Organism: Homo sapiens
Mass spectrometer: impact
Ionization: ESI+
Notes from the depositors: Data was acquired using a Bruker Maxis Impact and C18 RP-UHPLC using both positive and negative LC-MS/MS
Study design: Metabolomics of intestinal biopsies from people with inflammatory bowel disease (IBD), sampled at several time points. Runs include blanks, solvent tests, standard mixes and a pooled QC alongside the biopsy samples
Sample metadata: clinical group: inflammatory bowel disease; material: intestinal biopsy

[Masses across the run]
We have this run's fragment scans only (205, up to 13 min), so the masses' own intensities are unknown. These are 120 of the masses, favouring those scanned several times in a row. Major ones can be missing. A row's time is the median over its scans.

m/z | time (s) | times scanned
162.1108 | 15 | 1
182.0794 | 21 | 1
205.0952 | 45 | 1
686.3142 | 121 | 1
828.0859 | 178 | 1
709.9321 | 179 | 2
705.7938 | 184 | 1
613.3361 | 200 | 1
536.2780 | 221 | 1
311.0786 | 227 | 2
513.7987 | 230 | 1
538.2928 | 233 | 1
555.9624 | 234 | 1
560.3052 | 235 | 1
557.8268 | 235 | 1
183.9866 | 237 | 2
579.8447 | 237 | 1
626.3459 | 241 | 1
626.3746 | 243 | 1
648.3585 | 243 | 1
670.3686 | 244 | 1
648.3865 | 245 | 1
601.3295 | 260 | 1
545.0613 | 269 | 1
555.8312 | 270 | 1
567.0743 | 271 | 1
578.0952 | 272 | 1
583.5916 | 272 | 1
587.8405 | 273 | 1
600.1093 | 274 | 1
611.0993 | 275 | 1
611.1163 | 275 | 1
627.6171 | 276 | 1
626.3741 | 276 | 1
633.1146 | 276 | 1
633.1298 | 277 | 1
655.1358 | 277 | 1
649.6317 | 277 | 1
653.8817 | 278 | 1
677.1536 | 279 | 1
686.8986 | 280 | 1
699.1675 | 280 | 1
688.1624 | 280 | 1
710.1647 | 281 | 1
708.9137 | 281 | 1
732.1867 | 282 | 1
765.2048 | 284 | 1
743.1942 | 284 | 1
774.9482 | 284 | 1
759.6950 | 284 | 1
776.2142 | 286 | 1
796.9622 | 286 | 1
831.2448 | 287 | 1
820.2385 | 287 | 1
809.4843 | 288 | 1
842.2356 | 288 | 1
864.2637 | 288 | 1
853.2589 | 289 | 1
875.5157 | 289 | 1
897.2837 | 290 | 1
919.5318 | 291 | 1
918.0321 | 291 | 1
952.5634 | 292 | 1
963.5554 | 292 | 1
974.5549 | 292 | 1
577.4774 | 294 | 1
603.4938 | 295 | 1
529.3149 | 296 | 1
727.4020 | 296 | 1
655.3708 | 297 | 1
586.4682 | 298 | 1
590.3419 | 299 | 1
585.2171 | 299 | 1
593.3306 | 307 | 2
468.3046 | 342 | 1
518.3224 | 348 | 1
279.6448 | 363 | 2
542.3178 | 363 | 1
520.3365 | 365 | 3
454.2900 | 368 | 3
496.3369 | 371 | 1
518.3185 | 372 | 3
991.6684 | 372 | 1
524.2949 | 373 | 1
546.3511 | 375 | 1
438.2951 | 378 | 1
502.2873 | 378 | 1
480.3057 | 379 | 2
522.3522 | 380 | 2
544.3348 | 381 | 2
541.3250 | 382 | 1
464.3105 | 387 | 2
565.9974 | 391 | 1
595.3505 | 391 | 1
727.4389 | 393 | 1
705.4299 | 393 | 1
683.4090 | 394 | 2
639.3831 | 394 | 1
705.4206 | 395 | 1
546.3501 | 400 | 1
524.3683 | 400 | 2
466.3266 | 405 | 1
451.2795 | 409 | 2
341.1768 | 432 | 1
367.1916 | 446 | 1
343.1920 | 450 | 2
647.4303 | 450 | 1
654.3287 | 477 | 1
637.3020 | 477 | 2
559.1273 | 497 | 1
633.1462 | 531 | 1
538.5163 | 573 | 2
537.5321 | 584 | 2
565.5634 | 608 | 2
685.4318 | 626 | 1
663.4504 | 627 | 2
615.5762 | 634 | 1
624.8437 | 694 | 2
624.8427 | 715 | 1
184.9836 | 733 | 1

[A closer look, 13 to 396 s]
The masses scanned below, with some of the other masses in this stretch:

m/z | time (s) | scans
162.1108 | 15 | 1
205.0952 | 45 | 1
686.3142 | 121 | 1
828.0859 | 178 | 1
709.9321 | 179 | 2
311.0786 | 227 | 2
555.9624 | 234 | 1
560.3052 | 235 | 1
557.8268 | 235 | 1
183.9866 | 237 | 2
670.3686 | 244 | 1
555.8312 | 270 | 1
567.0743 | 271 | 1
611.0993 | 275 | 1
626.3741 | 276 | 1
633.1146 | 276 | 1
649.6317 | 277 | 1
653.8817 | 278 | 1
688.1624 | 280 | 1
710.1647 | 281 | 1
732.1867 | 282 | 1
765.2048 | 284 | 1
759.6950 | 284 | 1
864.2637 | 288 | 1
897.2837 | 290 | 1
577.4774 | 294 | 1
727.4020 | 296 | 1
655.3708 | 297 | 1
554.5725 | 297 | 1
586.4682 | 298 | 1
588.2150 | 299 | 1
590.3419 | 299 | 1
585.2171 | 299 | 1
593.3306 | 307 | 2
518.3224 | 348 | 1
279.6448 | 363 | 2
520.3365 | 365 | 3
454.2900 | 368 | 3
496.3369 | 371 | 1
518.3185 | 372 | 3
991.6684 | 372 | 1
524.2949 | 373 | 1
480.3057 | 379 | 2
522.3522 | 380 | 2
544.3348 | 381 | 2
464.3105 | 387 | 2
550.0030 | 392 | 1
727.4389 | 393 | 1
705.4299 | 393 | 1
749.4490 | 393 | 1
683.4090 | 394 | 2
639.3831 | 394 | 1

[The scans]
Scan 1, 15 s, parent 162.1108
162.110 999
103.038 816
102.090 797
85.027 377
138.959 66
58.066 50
Ion formula C7H16NO3+; adduct and structure open. Confidence 1.00.
Fragment ions: m/z 85.027 C4H5O2+ | m/z 102.090 C5H12NO+ (C2H4O2 lost) | m/z 103.038 C4H7O3+ (C3H9N lost) | m/z 162.110 C7H16NO3+ (precursor)

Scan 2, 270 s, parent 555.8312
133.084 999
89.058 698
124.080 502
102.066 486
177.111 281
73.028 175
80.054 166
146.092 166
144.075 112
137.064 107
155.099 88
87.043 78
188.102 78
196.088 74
Low-mass fragments fit 144.075 C5H10N3O2+, 89.058 C4H9O2+, 87.043 C4H7O2+, 73.028 C3H5O2+. Often a marker: 89.058 (polyethylene glycol unit); isomers are possible.

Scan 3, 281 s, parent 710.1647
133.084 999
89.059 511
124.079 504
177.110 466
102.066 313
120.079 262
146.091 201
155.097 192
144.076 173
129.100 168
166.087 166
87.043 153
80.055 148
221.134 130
Ion C28H27F3N7O12+; neutral C28H26F3N7O12, RDBE 18; structure open.
Fragment ions: m/z 87.043 C4H7O2+ | m/z 89.059 C4H9O2+ | m/z 102.066 C3H8N3O+ | m/z 120.079 C8H10N+ | m/z 129.100 C6H13N2O+ | m/z 144.076 C5H10N3O2+ | m/z 221.134 C6H17N6O3+

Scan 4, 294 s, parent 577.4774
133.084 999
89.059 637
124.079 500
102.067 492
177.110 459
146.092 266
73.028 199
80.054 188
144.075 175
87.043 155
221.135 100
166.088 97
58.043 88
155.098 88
Low-mass fragments fit 144.075 C5H10N3O2+, 89.059 C4H9O2+, 87.043 C4H7O2+, 73.028 C3H5O2+. Often a marker: 89.059 (polyethylene glycol unit); isomers are possible.

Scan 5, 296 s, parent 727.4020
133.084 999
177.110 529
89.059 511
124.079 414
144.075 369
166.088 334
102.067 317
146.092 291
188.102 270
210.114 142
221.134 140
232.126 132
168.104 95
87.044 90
Low-mass fragments fit 144.075 C5H10N3O2+, 89.059 C4H9O2+. Often a marker: 89.059 (polyethylene glycol unit); isomers are possible.

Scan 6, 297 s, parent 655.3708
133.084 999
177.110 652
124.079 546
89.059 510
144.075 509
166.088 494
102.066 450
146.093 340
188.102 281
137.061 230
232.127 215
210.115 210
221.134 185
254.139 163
Low-mass fragments fit 144.075 C5H10N3O2+, 89.059 C4H9O2+. Often a marker: 89.059 (polyethylene glycol unit); isomers are possible.

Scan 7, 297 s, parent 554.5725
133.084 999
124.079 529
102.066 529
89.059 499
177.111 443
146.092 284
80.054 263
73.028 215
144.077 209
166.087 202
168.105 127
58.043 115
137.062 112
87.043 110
Low-mass fragments fit 89.059 C4H9O2+, 87.043 C4H7O2+, 73.028 C3H5O2+. Often a marker: 89.059 (polyethylene glycol unit); isomers are possible.

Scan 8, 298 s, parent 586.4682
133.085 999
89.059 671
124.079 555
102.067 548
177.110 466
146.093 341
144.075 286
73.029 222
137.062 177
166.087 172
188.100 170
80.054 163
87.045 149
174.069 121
Low-mass fragments fit 144.075 C5H10N3O2+, 89.059 C4H9O2+. Often a marker: 89.059 (polyethylene glycol unit); isomers are possible.

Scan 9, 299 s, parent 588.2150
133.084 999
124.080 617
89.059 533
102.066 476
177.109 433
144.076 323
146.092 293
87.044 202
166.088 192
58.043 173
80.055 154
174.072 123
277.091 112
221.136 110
Low-mass fragments fit 89.059 C4H9O2+, 87.044 C4H7O2+. Often a marker: 89.059 (polyethylene glycol unit); isomers are possible.

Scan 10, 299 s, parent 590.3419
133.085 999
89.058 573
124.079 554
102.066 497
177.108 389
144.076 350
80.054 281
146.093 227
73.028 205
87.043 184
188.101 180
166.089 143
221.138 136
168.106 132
Low-mass fragments fit 89.058 C4H9O2+, 87.043 C4H7O2+, 73.028 C3H5O2+. Often a marker: 89.058 (polyethylene glycol unit); isomers are possible.

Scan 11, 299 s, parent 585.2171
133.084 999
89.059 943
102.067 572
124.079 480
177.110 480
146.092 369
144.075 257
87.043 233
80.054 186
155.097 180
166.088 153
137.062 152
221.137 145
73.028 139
Low-mass fragments fit 144.075 C5H10N3O2+, 89.059 C4H9O2+, 87.043 C4H7O2+, 73.028 C3H5O2+. Often a marker: 89.059 (polyethylene glycol unit); isomers are possible.

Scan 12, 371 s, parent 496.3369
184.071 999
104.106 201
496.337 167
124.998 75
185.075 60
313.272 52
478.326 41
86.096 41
Fragments are those of a lysophosphatidylcholine. Mass fits LPC 16:0, C24H50NO7P, as [M+H]+. Branching and the place of the chain on the backbone are not determined.
Fragment ions: m/z 86.096 C5H12N+ | m/z 104.106 C5H14NO+ | m/z 124.998 C2H6O4P+ | m/z 184.071 C5H15NO4P+ | m/z 313.272 C19H37O3+ (C5H14NO4P lost) | m/z 478.326 C24H49NO6P+ (H2O lost) | m/z 496.337 C24H51NO7P+ (precursor)

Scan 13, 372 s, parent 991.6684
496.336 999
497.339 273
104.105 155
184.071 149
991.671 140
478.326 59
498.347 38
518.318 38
Comes out with scan 12, and the two masses fit one molecule, C24H50NO7P, as [M+H]+ there and [2M+H]+ here. That would make the ion C48H101N2O14P2+.
Fragment ions: m/z 104.105 C5H14NO+ | m/z 184.071 C5H15NO4P+ | m/z 991.671 C48H101N2O14P2+ (precursor)

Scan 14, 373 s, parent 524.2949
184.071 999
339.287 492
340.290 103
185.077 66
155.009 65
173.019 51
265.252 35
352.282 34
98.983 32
[M+H]+ of LPS 18:1, C24H46NO9P. Confidence 0.99.
Fragment ions: m/z 155.009 C3H8O5P+ | m/z 173.019 C3H10O6P+ | m/z 184.071 C5H15NO4P+ | m/z 339.287 C21H39O3+ (C3H8NO6P lost)

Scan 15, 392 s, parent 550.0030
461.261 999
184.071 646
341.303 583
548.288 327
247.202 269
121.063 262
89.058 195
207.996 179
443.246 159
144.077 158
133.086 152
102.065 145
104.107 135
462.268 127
Low-mass fragments fit 104.107 C5H14NO+, 102.065 C3H8N3O+.

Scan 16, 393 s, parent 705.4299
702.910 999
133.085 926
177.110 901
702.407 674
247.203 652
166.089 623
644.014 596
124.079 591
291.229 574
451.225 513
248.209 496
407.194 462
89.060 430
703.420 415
Unassigned.

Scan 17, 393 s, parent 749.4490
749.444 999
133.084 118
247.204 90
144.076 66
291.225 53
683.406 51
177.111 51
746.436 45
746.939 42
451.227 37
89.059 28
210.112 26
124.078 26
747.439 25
Low-mass fragments fit 89.059 C4H9O2+. Often a marker: 89.059 (polyethylene glycol unit); isomers are possible.

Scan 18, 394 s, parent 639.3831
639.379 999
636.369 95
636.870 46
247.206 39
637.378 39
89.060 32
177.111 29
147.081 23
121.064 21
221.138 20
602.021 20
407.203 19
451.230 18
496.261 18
Low-mass fragments fit 121.064 C8H9O+, 89.060 C4H9O2+. Often a marker: 89.060 (polyethylene glycol unit); isomers are possible.

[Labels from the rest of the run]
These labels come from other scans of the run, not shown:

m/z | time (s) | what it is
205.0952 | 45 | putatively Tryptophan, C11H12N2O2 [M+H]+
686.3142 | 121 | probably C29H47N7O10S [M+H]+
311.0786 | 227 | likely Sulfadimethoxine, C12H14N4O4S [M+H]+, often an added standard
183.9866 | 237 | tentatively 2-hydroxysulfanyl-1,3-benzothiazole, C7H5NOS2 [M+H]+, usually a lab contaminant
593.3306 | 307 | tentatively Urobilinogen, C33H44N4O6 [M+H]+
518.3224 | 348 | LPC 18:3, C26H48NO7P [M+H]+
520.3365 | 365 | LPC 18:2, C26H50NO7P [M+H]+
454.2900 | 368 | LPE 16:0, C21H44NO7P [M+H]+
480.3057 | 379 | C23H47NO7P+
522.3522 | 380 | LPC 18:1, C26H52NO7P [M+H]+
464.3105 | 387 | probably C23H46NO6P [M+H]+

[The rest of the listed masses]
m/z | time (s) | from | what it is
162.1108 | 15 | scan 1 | C7H16NO3+
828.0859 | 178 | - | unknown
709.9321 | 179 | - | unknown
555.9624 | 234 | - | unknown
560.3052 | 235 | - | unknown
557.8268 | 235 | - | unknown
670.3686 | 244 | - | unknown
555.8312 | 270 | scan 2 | unknown
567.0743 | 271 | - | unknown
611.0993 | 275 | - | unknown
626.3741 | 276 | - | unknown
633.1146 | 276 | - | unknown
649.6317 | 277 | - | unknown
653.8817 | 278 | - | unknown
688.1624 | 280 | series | likely an ethoxylated polymer, one of a series with steps of C2H4O
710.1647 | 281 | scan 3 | C28H27F3N7O12+
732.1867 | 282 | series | likely an ethoxylated polymer, one of a series with steps of C2H4O
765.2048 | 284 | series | likely an ethoxylated polymer, one of a series with steps of C2H4O
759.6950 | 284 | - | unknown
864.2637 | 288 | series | likely an ethoxylated polymer, one of a series with steps of C2H4O
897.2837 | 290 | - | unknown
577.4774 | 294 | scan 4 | unknown
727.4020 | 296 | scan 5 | unknown
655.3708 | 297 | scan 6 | unknown
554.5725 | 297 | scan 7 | unknown
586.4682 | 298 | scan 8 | unknown
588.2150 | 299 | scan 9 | unknown
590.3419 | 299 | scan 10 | unknown
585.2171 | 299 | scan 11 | unknown
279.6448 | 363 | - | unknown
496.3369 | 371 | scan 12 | LPC 16:0, C24H50NO7P [M+H]+
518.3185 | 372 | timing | probably [M+Na]+ of the molecule that gives 496.3369 (LPC 16:0)
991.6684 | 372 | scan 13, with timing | probably [2M+H]+ of the molecule that gives 496.3369 (LPC 16:0)
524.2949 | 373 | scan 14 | LPS 18:1, C24H46NO9P [M+H]+
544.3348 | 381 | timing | probably [M+Na]+ of the molecule that gives 522.3522 (LPC 18:1)
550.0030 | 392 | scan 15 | unknown
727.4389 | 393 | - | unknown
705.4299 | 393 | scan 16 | unknown
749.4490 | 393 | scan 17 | unknown
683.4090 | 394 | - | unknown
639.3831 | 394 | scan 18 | unknown

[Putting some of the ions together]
- At 371 s, 3 masses probably come from one molecule, LPC 16:0 (C24H50NO7P): 496.3369 [M+H]+, 518.3185 [M+Na]+ and 991.6684 [2M+H]+.
- At 380 s, 2 masses probably come from one molecule, LPC 18:1 (C26H52NO7P): 522.3522 [M+H]+ and 544.3348 [M+Na]+.